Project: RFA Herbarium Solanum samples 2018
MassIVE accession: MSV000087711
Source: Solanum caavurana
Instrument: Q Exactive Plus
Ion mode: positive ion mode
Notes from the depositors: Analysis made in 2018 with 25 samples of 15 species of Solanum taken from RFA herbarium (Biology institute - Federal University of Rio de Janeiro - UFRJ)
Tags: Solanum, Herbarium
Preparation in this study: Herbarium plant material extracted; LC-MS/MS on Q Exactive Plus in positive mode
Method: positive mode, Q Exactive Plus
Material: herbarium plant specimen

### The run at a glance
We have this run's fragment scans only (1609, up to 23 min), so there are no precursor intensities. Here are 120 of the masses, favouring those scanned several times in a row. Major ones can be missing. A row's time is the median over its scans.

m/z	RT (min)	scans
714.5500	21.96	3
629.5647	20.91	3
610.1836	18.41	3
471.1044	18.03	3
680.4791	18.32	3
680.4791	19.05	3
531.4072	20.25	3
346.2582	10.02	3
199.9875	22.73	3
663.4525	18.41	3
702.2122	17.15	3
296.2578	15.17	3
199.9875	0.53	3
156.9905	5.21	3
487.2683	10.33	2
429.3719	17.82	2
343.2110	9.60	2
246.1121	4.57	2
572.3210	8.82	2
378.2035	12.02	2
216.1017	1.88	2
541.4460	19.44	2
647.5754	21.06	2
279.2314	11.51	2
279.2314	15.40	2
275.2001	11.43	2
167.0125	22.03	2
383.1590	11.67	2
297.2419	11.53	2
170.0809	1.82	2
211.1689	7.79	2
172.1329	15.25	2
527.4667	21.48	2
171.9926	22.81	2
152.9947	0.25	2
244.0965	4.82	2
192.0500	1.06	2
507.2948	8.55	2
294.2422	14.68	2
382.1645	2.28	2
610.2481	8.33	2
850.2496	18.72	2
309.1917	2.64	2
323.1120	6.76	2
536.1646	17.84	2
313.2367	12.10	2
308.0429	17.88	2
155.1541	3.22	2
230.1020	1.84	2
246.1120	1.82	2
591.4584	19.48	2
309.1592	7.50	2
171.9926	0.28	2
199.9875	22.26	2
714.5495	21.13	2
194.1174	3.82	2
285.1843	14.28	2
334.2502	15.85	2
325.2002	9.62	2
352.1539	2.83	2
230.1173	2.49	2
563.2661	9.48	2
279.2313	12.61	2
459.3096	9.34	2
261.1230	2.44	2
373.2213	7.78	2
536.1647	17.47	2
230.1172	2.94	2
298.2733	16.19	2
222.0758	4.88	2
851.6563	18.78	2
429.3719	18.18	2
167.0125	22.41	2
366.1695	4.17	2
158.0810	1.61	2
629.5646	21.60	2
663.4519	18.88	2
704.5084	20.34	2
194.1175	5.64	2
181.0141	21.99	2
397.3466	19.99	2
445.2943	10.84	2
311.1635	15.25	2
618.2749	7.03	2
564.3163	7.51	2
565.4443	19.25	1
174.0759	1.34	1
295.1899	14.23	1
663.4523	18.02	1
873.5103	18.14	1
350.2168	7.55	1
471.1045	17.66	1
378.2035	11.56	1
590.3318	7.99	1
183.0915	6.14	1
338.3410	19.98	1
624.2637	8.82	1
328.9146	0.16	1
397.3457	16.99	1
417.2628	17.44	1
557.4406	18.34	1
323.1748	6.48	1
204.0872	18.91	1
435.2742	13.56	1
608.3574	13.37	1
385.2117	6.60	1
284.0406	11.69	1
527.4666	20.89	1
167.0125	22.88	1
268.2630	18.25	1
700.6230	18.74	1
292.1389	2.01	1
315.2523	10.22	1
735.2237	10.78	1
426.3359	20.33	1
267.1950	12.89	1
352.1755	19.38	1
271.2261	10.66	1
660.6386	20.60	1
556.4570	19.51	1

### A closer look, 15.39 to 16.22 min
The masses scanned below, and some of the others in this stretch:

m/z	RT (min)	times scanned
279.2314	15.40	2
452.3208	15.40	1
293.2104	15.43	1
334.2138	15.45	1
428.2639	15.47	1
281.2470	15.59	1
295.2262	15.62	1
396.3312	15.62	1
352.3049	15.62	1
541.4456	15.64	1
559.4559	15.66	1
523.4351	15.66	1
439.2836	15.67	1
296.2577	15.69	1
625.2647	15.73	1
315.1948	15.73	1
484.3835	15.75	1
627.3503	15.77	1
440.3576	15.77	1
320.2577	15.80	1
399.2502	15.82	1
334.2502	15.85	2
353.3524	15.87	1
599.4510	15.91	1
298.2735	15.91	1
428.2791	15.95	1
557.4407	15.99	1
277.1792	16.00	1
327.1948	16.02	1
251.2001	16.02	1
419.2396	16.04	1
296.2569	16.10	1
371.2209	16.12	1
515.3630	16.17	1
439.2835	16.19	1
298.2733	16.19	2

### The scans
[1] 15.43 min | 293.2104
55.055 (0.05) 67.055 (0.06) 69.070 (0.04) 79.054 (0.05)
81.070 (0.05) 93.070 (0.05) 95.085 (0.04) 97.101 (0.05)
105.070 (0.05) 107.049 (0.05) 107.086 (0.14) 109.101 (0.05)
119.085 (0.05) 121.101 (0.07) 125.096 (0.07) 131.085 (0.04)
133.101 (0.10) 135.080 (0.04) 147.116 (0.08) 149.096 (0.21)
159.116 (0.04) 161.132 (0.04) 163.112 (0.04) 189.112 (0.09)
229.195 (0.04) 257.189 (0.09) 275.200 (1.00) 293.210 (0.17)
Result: Losses from the precursor: H2O to 275.200. Tentatively the lipid FA 18:4;O (C18H28O3, [M+H]+).

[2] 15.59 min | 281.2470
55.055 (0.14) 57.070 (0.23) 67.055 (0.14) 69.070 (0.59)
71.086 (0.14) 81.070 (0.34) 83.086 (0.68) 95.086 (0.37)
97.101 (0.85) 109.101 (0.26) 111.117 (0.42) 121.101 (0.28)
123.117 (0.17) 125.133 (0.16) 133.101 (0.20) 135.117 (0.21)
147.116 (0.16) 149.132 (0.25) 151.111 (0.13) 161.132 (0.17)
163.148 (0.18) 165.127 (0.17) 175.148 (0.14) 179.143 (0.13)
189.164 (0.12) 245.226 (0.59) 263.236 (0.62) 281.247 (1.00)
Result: Composition C18H33O2+; not identified further. Likely class: Fatty Acyls.

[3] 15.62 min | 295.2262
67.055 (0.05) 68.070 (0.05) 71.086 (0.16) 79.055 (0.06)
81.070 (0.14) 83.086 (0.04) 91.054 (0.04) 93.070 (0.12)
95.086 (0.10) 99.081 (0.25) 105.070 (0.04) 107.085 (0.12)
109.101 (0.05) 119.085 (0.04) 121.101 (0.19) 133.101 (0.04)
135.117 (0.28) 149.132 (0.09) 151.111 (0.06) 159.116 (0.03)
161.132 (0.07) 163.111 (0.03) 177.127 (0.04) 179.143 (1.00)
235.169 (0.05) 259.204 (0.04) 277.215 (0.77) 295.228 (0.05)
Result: [M+H]+ of FA 18:3;O, C18H30O3; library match, given at the level the spectrum supports. Belongs to fatty acid.

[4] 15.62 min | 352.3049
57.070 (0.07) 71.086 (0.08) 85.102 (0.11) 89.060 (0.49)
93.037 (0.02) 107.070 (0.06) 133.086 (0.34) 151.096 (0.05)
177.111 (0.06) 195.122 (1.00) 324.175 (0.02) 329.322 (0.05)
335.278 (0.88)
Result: Ion C18H42NO5+, likely [M+NH4]+ of C18H38O5; structure open. Likely class: Organooxygen compounds.
Ranked candidates for C18H38O5 [M+NH4]+: 0.37 2-[2-[2-(2-decoxyethoxy)ethoxy]ethoxy]ethanol, CCCCCCCCCCOCCOCCOCCOCCO; 0.05 2-[2-[2-[2-(8-methylnonoxy)ethoxy]ethoxy]ethoxy]ethanol, CC(C)CCCCCCCOCCOCCOCCOCCO; 0.58 not listed

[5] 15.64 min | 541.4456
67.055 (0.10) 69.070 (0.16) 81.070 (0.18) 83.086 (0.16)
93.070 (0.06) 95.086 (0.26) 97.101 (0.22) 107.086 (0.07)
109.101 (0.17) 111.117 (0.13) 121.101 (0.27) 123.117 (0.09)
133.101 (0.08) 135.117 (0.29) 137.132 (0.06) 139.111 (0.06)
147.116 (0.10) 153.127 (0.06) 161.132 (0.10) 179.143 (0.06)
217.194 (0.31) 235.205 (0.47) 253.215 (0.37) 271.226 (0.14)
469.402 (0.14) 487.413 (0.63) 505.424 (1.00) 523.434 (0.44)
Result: Composition C32H61O6+; not identified further.

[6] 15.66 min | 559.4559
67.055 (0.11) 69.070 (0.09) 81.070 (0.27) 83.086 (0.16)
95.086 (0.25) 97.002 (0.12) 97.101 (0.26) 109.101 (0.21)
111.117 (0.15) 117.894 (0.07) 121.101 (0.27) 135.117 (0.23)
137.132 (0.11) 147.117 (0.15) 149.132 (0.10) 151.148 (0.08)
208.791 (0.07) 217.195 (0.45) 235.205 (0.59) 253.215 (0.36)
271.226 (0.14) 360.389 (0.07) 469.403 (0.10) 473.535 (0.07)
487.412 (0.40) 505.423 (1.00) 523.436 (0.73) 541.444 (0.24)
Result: Ion C32H63O7+, likely [M+H]+ of C32H62O7; structure open. Likely class: Fatty Acyls.
Ranked candidates for C32H62O7 [M+H]+: 0.10 O=C(O)CCCCCCCCC(O)CCCCCCOC(=O)CCCCCCCCC(O)CCCCCCO; 0.06 O=C(O)CCCCCCCCC(CCCCCCO)OC(=O)CCCCCCCCC(O)CCCCCCO; 0.84 not listed

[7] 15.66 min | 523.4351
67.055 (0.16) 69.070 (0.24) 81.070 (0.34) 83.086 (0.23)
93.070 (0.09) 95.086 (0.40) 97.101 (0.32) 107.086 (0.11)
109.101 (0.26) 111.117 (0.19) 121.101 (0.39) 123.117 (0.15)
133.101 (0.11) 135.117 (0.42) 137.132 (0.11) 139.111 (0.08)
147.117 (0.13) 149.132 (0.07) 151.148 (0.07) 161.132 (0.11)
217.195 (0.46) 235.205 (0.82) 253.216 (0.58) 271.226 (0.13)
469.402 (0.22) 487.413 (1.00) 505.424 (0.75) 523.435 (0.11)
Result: Appears at about the same time as scan 6, and together they fit one molecule, C32H62O7, as [M+H]+ there and [M+H-2H2O]+ here. So this ion is probably C32H59O5+.

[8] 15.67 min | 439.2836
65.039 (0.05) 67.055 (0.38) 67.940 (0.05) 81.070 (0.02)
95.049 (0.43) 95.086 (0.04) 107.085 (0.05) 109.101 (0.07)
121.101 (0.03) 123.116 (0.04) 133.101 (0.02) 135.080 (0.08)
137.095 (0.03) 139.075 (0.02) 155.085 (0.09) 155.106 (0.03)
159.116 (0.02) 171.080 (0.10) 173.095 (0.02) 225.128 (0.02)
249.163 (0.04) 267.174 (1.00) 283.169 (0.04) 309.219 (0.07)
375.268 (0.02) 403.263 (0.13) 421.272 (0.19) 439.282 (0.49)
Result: Losses from the precursor: 2 H2O to 403.263. Ion C28H39O4+, likely [M+H]+ of C28H38O4; structure open. Likely class: Steroids and steroid derivatives.

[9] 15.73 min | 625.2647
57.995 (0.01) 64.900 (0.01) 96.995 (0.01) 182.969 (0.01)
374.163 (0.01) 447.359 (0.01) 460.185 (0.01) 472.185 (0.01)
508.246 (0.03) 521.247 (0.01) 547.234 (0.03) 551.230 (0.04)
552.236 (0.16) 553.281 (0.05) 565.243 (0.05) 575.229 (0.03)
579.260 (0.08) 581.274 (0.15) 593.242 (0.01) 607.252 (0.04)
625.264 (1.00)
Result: Ion C35H37N4O7+, likely [M+H]+ of C35H36N4O7; structure open. Likely class: Tetrapyrroles and derivatives.

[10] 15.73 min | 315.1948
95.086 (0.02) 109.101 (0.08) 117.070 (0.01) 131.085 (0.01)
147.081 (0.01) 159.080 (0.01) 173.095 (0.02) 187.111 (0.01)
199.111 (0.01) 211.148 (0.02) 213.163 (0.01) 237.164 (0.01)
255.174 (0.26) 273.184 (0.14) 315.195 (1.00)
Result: Composition C20H27O3+; not identified further.

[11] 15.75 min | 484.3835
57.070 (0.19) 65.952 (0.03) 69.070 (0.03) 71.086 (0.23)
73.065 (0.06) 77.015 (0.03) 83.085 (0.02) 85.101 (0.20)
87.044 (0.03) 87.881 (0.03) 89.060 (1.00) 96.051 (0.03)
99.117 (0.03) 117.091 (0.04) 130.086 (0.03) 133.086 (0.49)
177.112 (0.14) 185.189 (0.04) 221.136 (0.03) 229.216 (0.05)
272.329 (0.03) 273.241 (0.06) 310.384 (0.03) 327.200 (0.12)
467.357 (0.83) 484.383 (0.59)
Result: Losses from the precursor: NH3 to 467.357. Tentatively CCCCCCCCCCOCCOCCOCCOCCOCCOCCOCCO or a related isomer (C24H50O8, [M+NH4]+). Likely class: Organooxygen compounds.

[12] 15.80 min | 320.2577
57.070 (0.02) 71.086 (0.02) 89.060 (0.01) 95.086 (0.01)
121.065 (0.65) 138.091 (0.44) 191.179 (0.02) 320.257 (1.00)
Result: Level 2: C20H33NO2 | [M+H]+ | CCCCCCCCCCCC(=O)NCCc1ccc(O)cc1 Chain isomers are possible.

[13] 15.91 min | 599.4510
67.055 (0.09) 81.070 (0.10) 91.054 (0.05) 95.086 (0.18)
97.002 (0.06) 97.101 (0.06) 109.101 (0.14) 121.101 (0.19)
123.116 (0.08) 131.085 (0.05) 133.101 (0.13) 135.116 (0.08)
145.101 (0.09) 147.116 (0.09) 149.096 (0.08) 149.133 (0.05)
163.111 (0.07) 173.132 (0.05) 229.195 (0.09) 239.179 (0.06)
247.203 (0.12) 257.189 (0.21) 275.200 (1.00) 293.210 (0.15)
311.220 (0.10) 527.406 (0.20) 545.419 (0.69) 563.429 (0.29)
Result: Fragments with one fitting formula: 133.101 C10H13+, 121.101 C9H13+, 109.101 C8H13+, 95.086 C7H11+, 81.070 C6H9+. Formula: undetermined. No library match.

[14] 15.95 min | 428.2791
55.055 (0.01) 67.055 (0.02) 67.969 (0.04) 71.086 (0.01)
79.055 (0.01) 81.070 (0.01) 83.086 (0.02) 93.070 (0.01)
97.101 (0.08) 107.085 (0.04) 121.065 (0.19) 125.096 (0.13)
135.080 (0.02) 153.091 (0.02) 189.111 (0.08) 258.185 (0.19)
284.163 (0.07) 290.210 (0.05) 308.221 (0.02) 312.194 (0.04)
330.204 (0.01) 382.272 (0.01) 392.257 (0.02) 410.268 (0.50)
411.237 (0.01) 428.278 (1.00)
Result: Ion C26H38NO4+, likely [M+H]+ of C26H37NO4; structure open.

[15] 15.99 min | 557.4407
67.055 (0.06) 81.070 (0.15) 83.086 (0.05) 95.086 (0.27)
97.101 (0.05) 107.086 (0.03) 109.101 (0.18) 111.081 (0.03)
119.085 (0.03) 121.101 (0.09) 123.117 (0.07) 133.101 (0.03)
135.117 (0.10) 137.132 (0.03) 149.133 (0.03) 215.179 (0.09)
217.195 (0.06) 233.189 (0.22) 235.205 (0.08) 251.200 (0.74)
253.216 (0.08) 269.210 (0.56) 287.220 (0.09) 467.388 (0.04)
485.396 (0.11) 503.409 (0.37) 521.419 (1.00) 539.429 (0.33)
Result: Ion C32H61O7+, likely [M+H]+ of C32H60O7; structure open.

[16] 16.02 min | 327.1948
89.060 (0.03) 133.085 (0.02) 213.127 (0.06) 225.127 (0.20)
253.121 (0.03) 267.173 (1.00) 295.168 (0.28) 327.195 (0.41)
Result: Composition C21H27O3+; not identified further. Likely class: Prenol lipids.

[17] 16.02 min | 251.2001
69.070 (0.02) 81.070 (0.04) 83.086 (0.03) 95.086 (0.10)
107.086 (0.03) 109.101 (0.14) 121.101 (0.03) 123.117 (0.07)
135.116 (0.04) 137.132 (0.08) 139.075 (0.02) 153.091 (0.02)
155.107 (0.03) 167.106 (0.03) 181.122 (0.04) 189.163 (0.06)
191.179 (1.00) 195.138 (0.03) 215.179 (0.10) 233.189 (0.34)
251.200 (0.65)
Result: Sclareolide, C16H26O2, [M+H]+, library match (level 2). SMILES CC1(C)CCCC2(C)C1CCC1(C)OC(=O)CC12. Belongs to Organoheterocyclic compounds > Naphthofurans.

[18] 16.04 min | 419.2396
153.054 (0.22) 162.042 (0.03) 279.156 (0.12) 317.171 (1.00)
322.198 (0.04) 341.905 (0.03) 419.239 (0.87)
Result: Composition C22H36NaO6+; not identified further.

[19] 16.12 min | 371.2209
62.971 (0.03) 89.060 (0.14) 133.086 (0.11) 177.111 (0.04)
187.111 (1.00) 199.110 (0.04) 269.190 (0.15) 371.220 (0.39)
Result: Composition C23H31O4+; not identified further. Likely class: Prenol lipids.

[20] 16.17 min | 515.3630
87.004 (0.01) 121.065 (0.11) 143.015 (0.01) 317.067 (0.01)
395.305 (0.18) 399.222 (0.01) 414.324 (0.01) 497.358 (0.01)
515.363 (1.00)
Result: Fragments with one fitting formula: 121.065 C8H9O+. Candidate ion formulas, none certain: C34H47N2O2+ 0.19. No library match.

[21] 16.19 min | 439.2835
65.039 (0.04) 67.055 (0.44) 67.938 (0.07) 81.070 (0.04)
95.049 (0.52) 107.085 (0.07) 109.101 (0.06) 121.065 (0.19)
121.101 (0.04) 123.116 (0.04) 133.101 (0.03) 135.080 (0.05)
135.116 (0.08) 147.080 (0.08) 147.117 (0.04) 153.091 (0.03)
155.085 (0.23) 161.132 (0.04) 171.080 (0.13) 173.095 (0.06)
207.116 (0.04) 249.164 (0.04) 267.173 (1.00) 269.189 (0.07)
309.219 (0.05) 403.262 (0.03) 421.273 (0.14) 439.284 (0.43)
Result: Composition C28H39O4+; not identified further. Likely class: Steroids and steroid derivatives.

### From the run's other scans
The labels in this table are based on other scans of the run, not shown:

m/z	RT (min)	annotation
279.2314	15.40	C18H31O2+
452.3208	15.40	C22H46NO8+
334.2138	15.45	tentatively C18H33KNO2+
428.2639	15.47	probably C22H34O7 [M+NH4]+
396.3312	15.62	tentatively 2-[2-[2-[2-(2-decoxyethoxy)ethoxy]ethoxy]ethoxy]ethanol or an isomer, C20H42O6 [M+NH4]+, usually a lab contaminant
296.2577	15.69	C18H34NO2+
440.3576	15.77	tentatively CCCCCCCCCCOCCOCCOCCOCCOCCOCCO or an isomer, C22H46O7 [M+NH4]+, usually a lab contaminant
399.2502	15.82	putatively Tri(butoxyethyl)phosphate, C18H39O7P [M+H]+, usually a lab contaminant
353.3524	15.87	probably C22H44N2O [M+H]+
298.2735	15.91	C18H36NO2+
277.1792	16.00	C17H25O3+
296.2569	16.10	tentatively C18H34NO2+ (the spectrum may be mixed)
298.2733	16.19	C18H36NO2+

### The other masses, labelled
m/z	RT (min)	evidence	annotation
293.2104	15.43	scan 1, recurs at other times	tentatively FA 18:4;O, C18H28O3 [M+H]+ (perhaps background, or a peak's tail)
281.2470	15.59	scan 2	C18H33O2+
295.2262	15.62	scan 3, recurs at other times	putatively FA 18:3;O, C18H30O3 [M+H]+ (perhaps background, or a peak's tail)
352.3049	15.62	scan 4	probably C18H38O5 [M+NH4]+
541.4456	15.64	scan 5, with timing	probably [M+H-H2O]+ of the molecule that gives 559.4559 (C32H62O7)
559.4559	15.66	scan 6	probably C32H62O7 [M+H]+
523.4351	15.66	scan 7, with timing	probably [M+H-2H2O]+ of the molecule that gives 559.4559 (C32H62O7)
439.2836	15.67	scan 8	probably C28H38O4 [M+H]+
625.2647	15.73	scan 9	probably C35H36N4O7 [M+H]+
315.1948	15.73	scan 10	C20H27O3+
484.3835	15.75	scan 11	tentatively CCCCCCCCCCOCCOCCOCCOCCOCCOCCOCCO or an isomer, C24H50O8 [M+NH4]+, usually a lab contaminant
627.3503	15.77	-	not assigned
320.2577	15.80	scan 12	putatively CCCCCCCCCCCC(=O)NCCc1ccc(O)cc1 or an isomer, C20H33NO2 [M+H]+
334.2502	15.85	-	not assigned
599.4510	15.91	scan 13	not assigned
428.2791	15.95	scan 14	probably C26H37NO4 [M+H]+
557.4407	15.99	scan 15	probably C32H60O7 [M+H]+
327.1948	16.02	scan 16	C21H27O3+
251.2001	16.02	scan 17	putatively Sclareolide, C16H26O2 [M+H]+
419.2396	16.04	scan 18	C22H36NaO6+
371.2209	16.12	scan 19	C23H31O4+
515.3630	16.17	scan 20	not assigned
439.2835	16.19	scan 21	C28H39O4+

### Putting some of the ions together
- At 15.66 min, 3 masses probably come from one molecule, C32H62O7: 559.4559 [M+H]+, 541.4456 [M+H-H2O]+ and 523.4351 [M+H-2H2O]+.